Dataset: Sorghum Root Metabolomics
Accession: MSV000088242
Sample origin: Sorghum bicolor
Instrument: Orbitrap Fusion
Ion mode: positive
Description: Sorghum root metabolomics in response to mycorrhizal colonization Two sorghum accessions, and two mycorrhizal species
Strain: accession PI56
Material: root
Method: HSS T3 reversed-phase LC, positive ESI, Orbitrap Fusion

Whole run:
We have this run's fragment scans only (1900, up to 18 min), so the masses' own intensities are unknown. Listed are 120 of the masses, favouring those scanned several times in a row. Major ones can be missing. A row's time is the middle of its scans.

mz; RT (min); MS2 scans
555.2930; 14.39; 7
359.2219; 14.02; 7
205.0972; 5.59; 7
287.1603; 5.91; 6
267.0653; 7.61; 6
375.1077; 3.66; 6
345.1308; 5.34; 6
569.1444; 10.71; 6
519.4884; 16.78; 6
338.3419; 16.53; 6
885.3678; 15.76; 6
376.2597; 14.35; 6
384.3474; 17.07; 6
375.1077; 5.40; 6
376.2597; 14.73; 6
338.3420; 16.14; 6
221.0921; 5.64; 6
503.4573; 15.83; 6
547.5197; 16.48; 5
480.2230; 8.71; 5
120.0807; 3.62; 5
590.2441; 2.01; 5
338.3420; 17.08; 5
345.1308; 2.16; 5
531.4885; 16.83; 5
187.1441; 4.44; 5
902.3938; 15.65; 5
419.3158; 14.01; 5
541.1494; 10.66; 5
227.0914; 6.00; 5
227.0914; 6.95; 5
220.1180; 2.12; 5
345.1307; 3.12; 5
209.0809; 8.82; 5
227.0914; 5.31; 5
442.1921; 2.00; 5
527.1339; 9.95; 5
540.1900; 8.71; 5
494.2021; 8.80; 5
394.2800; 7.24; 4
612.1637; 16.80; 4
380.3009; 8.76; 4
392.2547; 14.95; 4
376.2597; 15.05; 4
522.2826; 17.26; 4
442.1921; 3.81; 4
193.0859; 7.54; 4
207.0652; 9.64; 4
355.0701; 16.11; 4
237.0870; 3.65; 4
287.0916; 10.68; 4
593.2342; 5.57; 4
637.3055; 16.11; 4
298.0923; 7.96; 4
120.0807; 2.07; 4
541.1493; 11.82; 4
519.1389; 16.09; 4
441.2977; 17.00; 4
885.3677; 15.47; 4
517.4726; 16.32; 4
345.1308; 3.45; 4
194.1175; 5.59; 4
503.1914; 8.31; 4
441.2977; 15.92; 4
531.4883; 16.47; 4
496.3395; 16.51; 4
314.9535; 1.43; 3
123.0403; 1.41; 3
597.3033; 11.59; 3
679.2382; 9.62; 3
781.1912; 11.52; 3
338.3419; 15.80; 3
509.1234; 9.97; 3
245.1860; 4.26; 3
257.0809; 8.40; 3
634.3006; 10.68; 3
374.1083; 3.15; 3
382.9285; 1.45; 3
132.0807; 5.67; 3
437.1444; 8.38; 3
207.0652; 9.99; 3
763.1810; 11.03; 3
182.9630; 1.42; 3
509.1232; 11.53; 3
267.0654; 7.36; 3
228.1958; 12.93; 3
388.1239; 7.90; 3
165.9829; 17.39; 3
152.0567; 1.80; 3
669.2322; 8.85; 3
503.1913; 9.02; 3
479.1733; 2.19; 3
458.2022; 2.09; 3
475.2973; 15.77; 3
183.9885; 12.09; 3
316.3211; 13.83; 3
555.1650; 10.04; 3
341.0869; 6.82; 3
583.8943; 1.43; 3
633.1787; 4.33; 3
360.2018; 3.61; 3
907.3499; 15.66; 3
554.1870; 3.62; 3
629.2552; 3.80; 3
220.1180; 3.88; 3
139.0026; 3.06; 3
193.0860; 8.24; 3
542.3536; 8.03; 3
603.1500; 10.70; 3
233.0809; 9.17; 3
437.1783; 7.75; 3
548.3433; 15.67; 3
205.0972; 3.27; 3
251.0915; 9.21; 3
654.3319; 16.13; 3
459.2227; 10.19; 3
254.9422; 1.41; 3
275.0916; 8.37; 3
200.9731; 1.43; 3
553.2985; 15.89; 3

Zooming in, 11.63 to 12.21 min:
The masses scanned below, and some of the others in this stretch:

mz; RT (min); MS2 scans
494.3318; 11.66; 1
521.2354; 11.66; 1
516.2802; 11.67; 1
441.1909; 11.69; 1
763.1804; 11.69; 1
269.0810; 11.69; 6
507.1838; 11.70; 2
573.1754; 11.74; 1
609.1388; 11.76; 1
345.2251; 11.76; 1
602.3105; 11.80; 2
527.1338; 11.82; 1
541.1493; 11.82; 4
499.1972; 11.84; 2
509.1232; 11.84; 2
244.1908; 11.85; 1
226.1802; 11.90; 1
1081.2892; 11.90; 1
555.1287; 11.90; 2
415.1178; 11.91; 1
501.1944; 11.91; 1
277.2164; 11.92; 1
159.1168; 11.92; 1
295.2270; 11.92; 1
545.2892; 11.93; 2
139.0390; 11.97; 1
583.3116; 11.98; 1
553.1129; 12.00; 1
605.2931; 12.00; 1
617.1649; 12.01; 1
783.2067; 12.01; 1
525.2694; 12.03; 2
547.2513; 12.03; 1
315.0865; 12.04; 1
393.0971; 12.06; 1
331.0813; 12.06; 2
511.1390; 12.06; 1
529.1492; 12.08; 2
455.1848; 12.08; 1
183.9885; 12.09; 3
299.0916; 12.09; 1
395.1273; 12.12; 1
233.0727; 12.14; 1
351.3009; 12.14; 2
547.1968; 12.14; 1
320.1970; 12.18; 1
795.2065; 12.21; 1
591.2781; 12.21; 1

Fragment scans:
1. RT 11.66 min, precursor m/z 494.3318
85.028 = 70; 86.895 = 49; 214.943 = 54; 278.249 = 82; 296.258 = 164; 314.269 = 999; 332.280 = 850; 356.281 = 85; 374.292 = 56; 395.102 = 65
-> Ion C24H48NO9+, likely [M+H]+ of C24H47NO9; structure open.
Peak assignments: 314.269 = C18H36NO3+; 296.258 = C18H34NO2+; 85.028 = C4H5O2+

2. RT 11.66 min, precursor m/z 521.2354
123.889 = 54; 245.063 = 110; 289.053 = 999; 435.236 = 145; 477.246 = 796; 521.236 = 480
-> Ion C25H38NaO10+, likely [M+Na]+ of C25H38O10; structure open.
Peak assignments: 521.236 = precursor; 435.236 = C24H35O7+; 289.053 = C9H14NaO9+; 245.063 = C8H14NaO7+

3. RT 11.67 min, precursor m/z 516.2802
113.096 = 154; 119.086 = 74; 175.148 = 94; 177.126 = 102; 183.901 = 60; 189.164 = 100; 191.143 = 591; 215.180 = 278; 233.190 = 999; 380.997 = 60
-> Elutes with scan 2, and the two masses fit one molecule, C25H38O10, as [M+Na]+ there and [M+NH4]+ here. The ion is then C25H42NO10+.
Peak assignments: 233.190 = C16H25O+; 215.180 = C16H23+; 191.143 = C13H19O+; 189.164 = C14H21+; 177.126 = C12H17O+; 175.148 = C13H19+; 119.086 = C9H11+; 113.096 = C7H13O+

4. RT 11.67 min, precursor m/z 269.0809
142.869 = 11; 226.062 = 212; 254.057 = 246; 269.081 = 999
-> Ion C16H13O4+, likely [M+H]+ of C16H12O4; structure open.
Peak assignments: 269.081 = precursor; 254.057 = C15H10O4+•; 226.062 = C14H10O3+•
Structure candidates for C16H12O4 [M+H]+, most likely first: 27% Tectochrysin, COc1cc(O)c2c(=O)cc(-c3ccccc3)oc2c1; 73% none of these

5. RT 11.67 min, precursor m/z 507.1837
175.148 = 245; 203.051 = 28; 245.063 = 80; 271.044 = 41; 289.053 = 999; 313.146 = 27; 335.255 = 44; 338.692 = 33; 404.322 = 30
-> Best ion formula, uncertain: C23H32NaO11+.
Peak assignments: 289.053 = C9H14NaO9+; 271.044 = C11H11O8+; 245.063 = C8H14NaO7+; 175.148 = C13H19+

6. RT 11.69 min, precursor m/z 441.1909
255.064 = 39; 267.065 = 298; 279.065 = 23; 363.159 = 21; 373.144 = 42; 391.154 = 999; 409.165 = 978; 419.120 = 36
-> Ion C25H29O7+, likely [M+H]+ of C25H28O7; structure open.
Peak assignments: 409.165 = C24H25O6+; 391.154 = C24H23O5+; 267.065 = C16H11O4+

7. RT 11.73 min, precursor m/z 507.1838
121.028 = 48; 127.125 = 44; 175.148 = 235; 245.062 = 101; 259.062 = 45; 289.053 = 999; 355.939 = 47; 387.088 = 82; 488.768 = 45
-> Best ion formula, uncertain: C23H32NaO11+.
Peak assignments: 387.088 = C14H20NaO11+; 289.053 = C9H14NaO9+; 245.062 = C8H14NaO7+; 175.148 = C13H19+; 121.028 = C7H5O2+

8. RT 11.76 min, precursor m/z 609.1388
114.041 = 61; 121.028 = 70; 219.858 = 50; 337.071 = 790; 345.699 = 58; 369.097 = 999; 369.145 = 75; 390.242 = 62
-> Best ion formula, uncertain: C32H26NaO11+. Another ion of the same compound would help confirm this.

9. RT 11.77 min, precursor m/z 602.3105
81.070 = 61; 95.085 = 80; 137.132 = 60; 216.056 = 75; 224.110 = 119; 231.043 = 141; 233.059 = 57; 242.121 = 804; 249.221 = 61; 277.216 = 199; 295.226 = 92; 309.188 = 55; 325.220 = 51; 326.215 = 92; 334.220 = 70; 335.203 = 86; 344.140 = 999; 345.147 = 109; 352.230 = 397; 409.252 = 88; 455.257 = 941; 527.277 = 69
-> Best ion formula, uncertain: C28H48N3O9S+. The call may need more than this one scan.
Peak assignments: 527.277 = C26H43N2O7S+; 455.257 = C23H39N2O5S+; 409.252 = C22H37N2O3S+; 352.230 = C20H34NO2S+; 345.147 = C15H25N2O5S+; 344.140 = C15H24N2O5S+•; 335.203 = C20H31O2S+; 334.220 = C20H32NOS+; 326.215 = C18H32NO2S+; 309.188 = C18H29O2S+; 295.226 = C18H31O3+; 277.216 = C18H29O2+; 249.221 = C17H29O+; 242.121 = C12H20NO2S+; 224.110 = C12H18NOS+; 137.132 = C10H17+; 95.085 = C7H11+; 81.070 = C6H9+

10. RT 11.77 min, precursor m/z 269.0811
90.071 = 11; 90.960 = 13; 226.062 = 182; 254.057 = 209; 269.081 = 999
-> Ion C16H13O4+, likely [M+H]+ of C16H12O4; structure open.
Peak assignments: 269.081 = precursor; 254.057 = C15H10O4+•; 226.062 = C14H10O3+•
Structure candidates for C16H12O4 [M+H]+, most likely first: 29% Trigraecum, COc1cc2c(=O)cc(-c3ccccc3)oc2cc1O; 5% Tectochrysin, COc1cc(O)c2c(=O)cc(-c3ccccc3)oc2c1; 4% 2-(4-hydroxyphenyl)-8-methoxychromen-4-one, COc1cccc2c(=O)cc(-c3ccc(O)cc3)oc12; 62% none of these

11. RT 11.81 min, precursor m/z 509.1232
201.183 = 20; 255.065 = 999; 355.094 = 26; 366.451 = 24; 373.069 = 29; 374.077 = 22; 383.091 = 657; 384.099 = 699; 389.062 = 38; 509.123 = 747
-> Best ion formula, uncertain: C30H21O8+. Another ion of the same compound would help confirm this.
Peak assignments: 509.123 = precursor; 384.099 = C24H16O5+•; 383.091 = C24H15O5+; 255.065 = C15H11O4+

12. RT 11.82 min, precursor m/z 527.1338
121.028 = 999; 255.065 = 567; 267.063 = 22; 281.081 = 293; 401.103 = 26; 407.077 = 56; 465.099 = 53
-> Best ion formula, uncertain: C30H23O9+.
Peak assignments: 255.065 = C15H11O4+; 121.028 = C7H5O2+

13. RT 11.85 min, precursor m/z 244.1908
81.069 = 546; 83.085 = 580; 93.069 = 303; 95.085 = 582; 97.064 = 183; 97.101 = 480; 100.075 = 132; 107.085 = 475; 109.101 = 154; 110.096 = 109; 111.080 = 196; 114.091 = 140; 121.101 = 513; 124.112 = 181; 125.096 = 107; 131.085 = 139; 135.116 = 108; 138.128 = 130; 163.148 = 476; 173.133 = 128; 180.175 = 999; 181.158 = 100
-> Ion formula C13H26NO3+; adduct and structure open.
Peak assignments: 181.158 = C12H21O+; 180.175 = C12H22N+; 173.133 = C13H17+; 163.148 = C12H19+; 138.128 = C9H16N+; 135.116 = C10H15+; 131.085 = C10H11+; 125.096 = C8H13O+; 124.112 = C8H14N+; 121.101 = C9H13+; 114.091 = C6H12NO+; 111.080 = C7H11O+; 110.096 = C7H12N+; 109.101 = C8H13+; 107.085 = C8H11+; 100.075 = C5H10NO+; 97.101 = C7H13+; 97.064 = C6H9O+; 95.085 = C7H11+; 93.069 = C7H9+; 83.085 = C6H11+; 81.069 = C6H9+

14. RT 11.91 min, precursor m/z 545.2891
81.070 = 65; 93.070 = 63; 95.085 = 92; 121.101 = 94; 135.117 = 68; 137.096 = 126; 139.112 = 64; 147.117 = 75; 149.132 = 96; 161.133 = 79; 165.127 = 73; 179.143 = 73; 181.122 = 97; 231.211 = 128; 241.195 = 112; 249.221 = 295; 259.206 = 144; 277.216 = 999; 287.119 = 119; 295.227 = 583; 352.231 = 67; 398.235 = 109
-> Best ion formula, uncertain: C26H45N2O8S+.
Peak assignments: 398.235 = C21H36NO4S+; 295.227 = C18H31O3+; 287.119 = C13H21NO4S+•; 277.216 = C18H29O2+; 259.206 = C18H27O+; 249.221 = C17H29O+; 241.195 = C18H25+; 231.211 = C17H27+; 181.122 = C11H17O2+; 179.143 = C12H19O+; 165.127 = C11H17O+; 161.133 = C12H17+; 149.132 = C11H17+; 147.117 = C11H15+; 139.112 = C9H15O+; 137.096 = C9H13O+; 135.117 = C10H15+; 121.101 = C9H13+; 95.085 = C7H11+; 93.070 = C7H9+; 81.070 = C6H9+

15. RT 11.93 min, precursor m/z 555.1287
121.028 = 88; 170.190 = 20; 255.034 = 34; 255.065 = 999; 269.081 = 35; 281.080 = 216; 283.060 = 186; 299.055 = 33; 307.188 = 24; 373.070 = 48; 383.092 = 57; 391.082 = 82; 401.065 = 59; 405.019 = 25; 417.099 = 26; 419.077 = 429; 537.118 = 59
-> Ion C31H23O10+, likely [M+H]+ of C31H22O10; structure open.
Peak assignments: 401.065 = C23H13O7+; 373.070 = C22H13O6+; 283.060 = C16H11O5+; 281.080 = C17H13O4+; 255.065 = C15H11O4+; 121.028 = C7H5O2+

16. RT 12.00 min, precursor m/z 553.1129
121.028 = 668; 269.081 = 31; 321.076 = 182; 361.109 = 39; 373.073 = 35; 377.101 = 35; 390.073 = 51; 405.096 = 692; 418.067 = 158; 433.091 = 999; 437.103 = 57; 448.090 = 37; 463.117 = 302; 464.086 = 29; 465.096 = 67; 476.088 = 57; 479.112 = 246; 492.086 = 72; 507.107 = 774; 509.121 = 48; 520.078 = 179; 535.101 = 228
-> Ion C31H21O10+, likely [M+H]+ of C31H20O10; structure open.
Peak assignments: 535.101 = C31H19O9+; 520.078 = C30H16O9+•; 509.121 = C30H21O8+; 507.107 = C30H19O8+; 479.112 = C29H19O7+; 465.096 = C28H17O7+; 463.117 = C29H19O6+; 433.091 = C24H17O8+; 418.067 = C23H14O8+•; 405.096 = C23H17O7+; 321.076 = C19H13O5+; 121.028 = C7H5O2+

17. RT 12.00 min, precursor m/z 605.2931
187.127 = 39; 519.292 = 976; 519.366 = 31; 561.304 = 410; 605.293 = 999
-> Best ion formula, uncertain: C30H46NaO11+.
Peak assignments: 605.293 = precursor; 519.292 = C27H44NaO8+

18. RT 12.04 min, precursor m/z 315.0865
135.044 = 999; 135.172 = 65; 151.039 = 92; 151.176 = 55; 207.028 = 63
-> Ion C17H15O6+, likely [M+H]+ of C17H14O6; structure open.
Peak assignments: 207.028 = C10H7O5+; 151.039 = C8H7O3+; 135.044 = C8H7O2+

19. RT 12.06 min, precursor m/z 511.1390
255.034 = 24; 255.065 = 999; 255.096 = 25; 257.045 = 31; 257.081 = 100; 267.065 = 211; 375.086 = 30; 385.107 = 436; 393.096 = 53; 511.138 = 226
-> Best ion formula, uncertain: C30H23O8+.
Peak assignments: 511.138 = precursor; 393.096 = C22H17O7+; 267.065 = C16H11O4+; 257.081 = C15H13O4+; 255.065 = C15H11O4+

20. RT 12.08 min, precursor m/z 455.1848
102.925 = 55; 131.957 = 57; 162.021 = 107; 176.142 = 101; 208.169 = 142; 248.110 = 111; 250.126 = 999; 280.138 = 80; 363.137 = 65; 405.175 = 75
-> Best ion formula, uncertain: C21H31N2O7S+.
Peak assignments: 363.137 = C18H23N2O4S+; 280.138 = C11H22NO7+; 250.126 = C14H20NOS+; 248.110 = C14H18NOS+; 208.169 = C13H22NO+; 176.142 = C12H18N+
Structure candidates for C21H30N2O7S [M+H]+, most likely first: 48% CCc1cccc(C)c1N(C(=O)CSCC(NC(=O)CC(=O)O)C(=O)O)C(C)COC; 52% none of these

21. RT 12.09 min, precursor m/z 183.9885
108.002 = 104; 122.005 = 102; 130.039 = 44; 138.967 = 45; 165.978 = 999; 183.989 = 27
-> [M+H]+ of C7H5NOS2; best candidate, uncertain: 2-hydroxysulfanyl-1,3-benzothiazole, OSc1nc2ccccc2s1.
Peak assignments: 183.989 = precursor; 165.978 = C7H4NS2+; 122.005 = C6H4NS+; 108.002 = C6H4S+•
Structure candidates for C7H5NOS2 [M+H]+, most likely first: 59% 2-hydroxysulfanyl-1,3-benzothiazole, OSc1nc2ccccc2s1; 41% none of these

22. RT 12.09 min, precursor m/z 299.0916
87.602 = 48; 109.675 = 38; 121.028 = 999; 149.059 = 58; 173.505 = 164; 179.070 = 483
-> Ion formula C17H15O5+; adduct and structure open.
Peak assignments: 179.070 = C10H11O3+; 149.059 = C9H9O2+; 121.028 = C7H5O2+

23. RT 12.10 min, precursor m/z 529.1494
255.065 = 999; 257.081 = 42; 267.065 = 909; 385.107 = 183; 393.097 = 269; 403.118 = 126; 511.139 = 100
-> Ion C30H25O9+, likely [M+H]+ of C30H24O9; structure open.
Peak assignments: 511.139 = C30H23O8+; 393.097 = C22H17O7+; 267.065 = C16H11O4+; 257.081 = C15H13O4+; 255.065 = C15H11O4+
Structure candidates for C30H24O9 [M+H]+, most likely first: 27% Mahuannin D, Oc1ccc(C2Oc3c(c(O)cc4c3C3CC(c5ccc(O)cc5)(Oc5cc(O)cc(O)c53)O4)CC2O)cc1; 6% Oc1ccc(C2Oc3c(cc(O)c4c3C3CC(c5ccc(O)cc5)(Oc5cc(O)cc(O)c53)O4)CC2O)cc1 (in silico); 67% none of these

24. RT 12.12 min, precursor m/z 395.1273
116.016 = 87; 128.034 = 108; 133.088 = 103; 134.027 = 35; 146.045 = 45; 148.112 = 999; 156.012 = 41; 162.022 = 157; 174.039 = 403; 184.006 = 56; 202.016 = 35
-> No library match. Tentative formulas, best first: C18H23N2O6S+ 0.82. If right, neutral C18H22N2O6S, [M+H]+. Assuming C18H23N2O6S+: fragment formulas: 184.006 C7H6NO3S+, 174.039 C6H8NO5+, 162.022 C5H8NO3S+, 148.112 C10H14N+, 146.045 C5H8NO4+, 128.034 C5H6NO3+, 116.016 C4H6NOS+.

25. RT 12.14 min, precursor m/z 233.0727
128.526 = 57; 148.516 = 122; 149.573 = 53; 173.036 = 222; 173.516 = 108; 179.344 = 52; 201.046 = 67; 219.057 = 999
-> Likely calcium adduct ion: CaC11H15NO2+.

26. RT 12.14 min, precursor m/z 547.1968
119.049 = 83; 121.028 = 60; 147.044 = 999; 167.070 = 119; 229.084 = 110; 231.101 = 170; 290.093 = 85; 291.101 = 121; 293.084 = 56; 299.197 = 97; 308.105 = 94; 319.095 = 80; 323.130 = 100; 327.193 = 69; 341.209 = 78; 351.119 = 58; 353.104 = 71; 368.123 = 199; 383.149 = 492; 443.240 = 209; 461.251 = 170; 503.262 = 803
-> Best ion formula, uncertain: C31H31O9+.
Peak assignments: 383.149 = C22H23O6+; 319.095 = C20H15O4+; 291.101 = C19H15O3+; 231.101 = C14H15O3+; 167.070 = C9H11O3+; 147.044 = C9H7O2+; 121.028 = C7H5O2+; 119.049 = C8H7O+

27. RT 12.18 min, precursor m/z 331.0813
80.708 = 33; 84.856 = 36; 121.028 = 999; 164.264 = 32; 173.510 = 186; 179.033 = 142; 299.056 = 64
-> Ion formula C17H15O7+; adduct and structure open.
Peak assignments: 179.033 = C9H7O4+; 121.028 = C7H5O2+

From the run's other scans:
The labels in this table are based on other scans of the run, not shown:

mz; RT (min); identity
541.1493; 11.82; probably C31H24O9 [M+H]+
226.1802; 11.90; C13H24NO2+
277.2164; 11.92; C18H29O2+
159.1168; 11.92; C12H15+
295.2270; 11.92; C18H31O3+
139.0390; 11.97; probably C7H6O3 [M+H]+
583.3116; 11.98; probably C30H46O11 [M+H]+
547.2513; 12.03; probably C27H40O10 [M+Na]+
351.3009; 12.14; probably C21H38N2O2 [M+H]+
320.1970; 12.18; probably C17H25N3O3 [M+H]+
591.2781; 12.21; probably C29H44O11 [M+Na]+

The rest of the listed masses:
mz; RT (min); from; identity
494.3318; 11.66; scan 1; probably C24H47NO9 [M+H]+
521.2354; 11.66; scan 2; probably C25H38O10 [M+Na]+
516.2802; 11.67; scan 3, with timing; probably [M+NH4]+ of the molecule that gives 521.2354 (C25H38O10)
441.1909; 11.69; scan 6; probably C25H28O7 [M+H]+
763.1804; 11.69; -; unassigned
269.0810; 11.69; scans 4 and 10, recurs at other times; probably C16H12O4 [M+H]+ (perhaps background, or a peak's tail)
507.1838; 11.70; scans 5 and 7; tentatively C23H32NaO11+
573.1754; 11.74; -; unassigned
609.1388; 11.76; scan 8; tentatively C32H26NaO11+
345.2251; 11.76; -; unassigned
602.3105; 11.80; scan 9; tentatively C28H48N3O9S+
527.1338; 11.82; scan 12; tentatively C30H23O9+
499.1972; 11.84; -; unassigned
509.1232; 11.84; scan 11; tentatively C30H21O8+
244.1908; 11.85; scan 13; C13H26NO3+
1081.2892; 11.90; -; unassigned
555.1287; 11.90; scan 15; probably C31H22O10 [M+H]+
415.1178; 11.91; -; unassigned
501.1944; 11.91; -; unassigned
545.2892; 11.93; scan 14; tentatively C26H45N2O8S+
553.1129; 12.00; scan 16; probably C31H20O10 [M+H]+
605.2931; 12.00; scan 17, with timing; probably [M+Na]+ of the molecule that gives 583.3116 (C30H46O11)
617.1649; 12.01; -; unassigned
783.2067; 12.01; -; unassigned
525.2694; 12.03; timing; probably [M+H]+ of the molecule that gives 547.2513 (C27H40O10)
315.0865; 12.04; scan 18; probably C17H14O6 [M+H]+
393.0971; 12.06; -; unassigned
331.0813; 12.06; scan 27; C17H15O7+
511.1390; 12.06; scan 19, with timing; probably [M+H-H2O]+ of the molecule that gives 529.1492 (C30H24O9)
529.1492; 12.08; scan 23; probably C30H24O9 [M+H]+
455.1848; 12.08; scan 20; tentatively C21H31N2O7S+
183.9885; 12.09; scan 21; tentatively 2-hydroxysulfanyl-1,3-benzothiazole, C7H5NOS2 [M+H]+, usually a lab contaminant
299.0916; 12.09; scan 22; C17H15O5+
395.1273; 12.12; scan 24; unassigned
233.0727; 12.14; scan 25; probably a calcium adduct ion
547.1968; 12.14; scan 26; tentatively C31H31O9+
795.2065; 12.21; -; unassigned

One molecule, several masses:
- At 11.66 min, 2 masses probably come from one molecule, C25H38O10: 521.2354 [M+Na]+ and 516.2802 [M+NH4]+.
- At 11.98 min, 2 masses probably come from one molecule, C30H46O11: 583.3116 [M+H]+ and 605.2931 [M+Na]+.
- At 12.03 min, 2 masses probably come from one molecule, C27H40O10: 547.2513 [M+Na]+ and 525.2694 [M+H]+.
- At 12.08 min, 2 masses probably come from one molecule, C30H24O9: 529.1492 [M+H]+ and 511.1390 [M+H-H2O]+.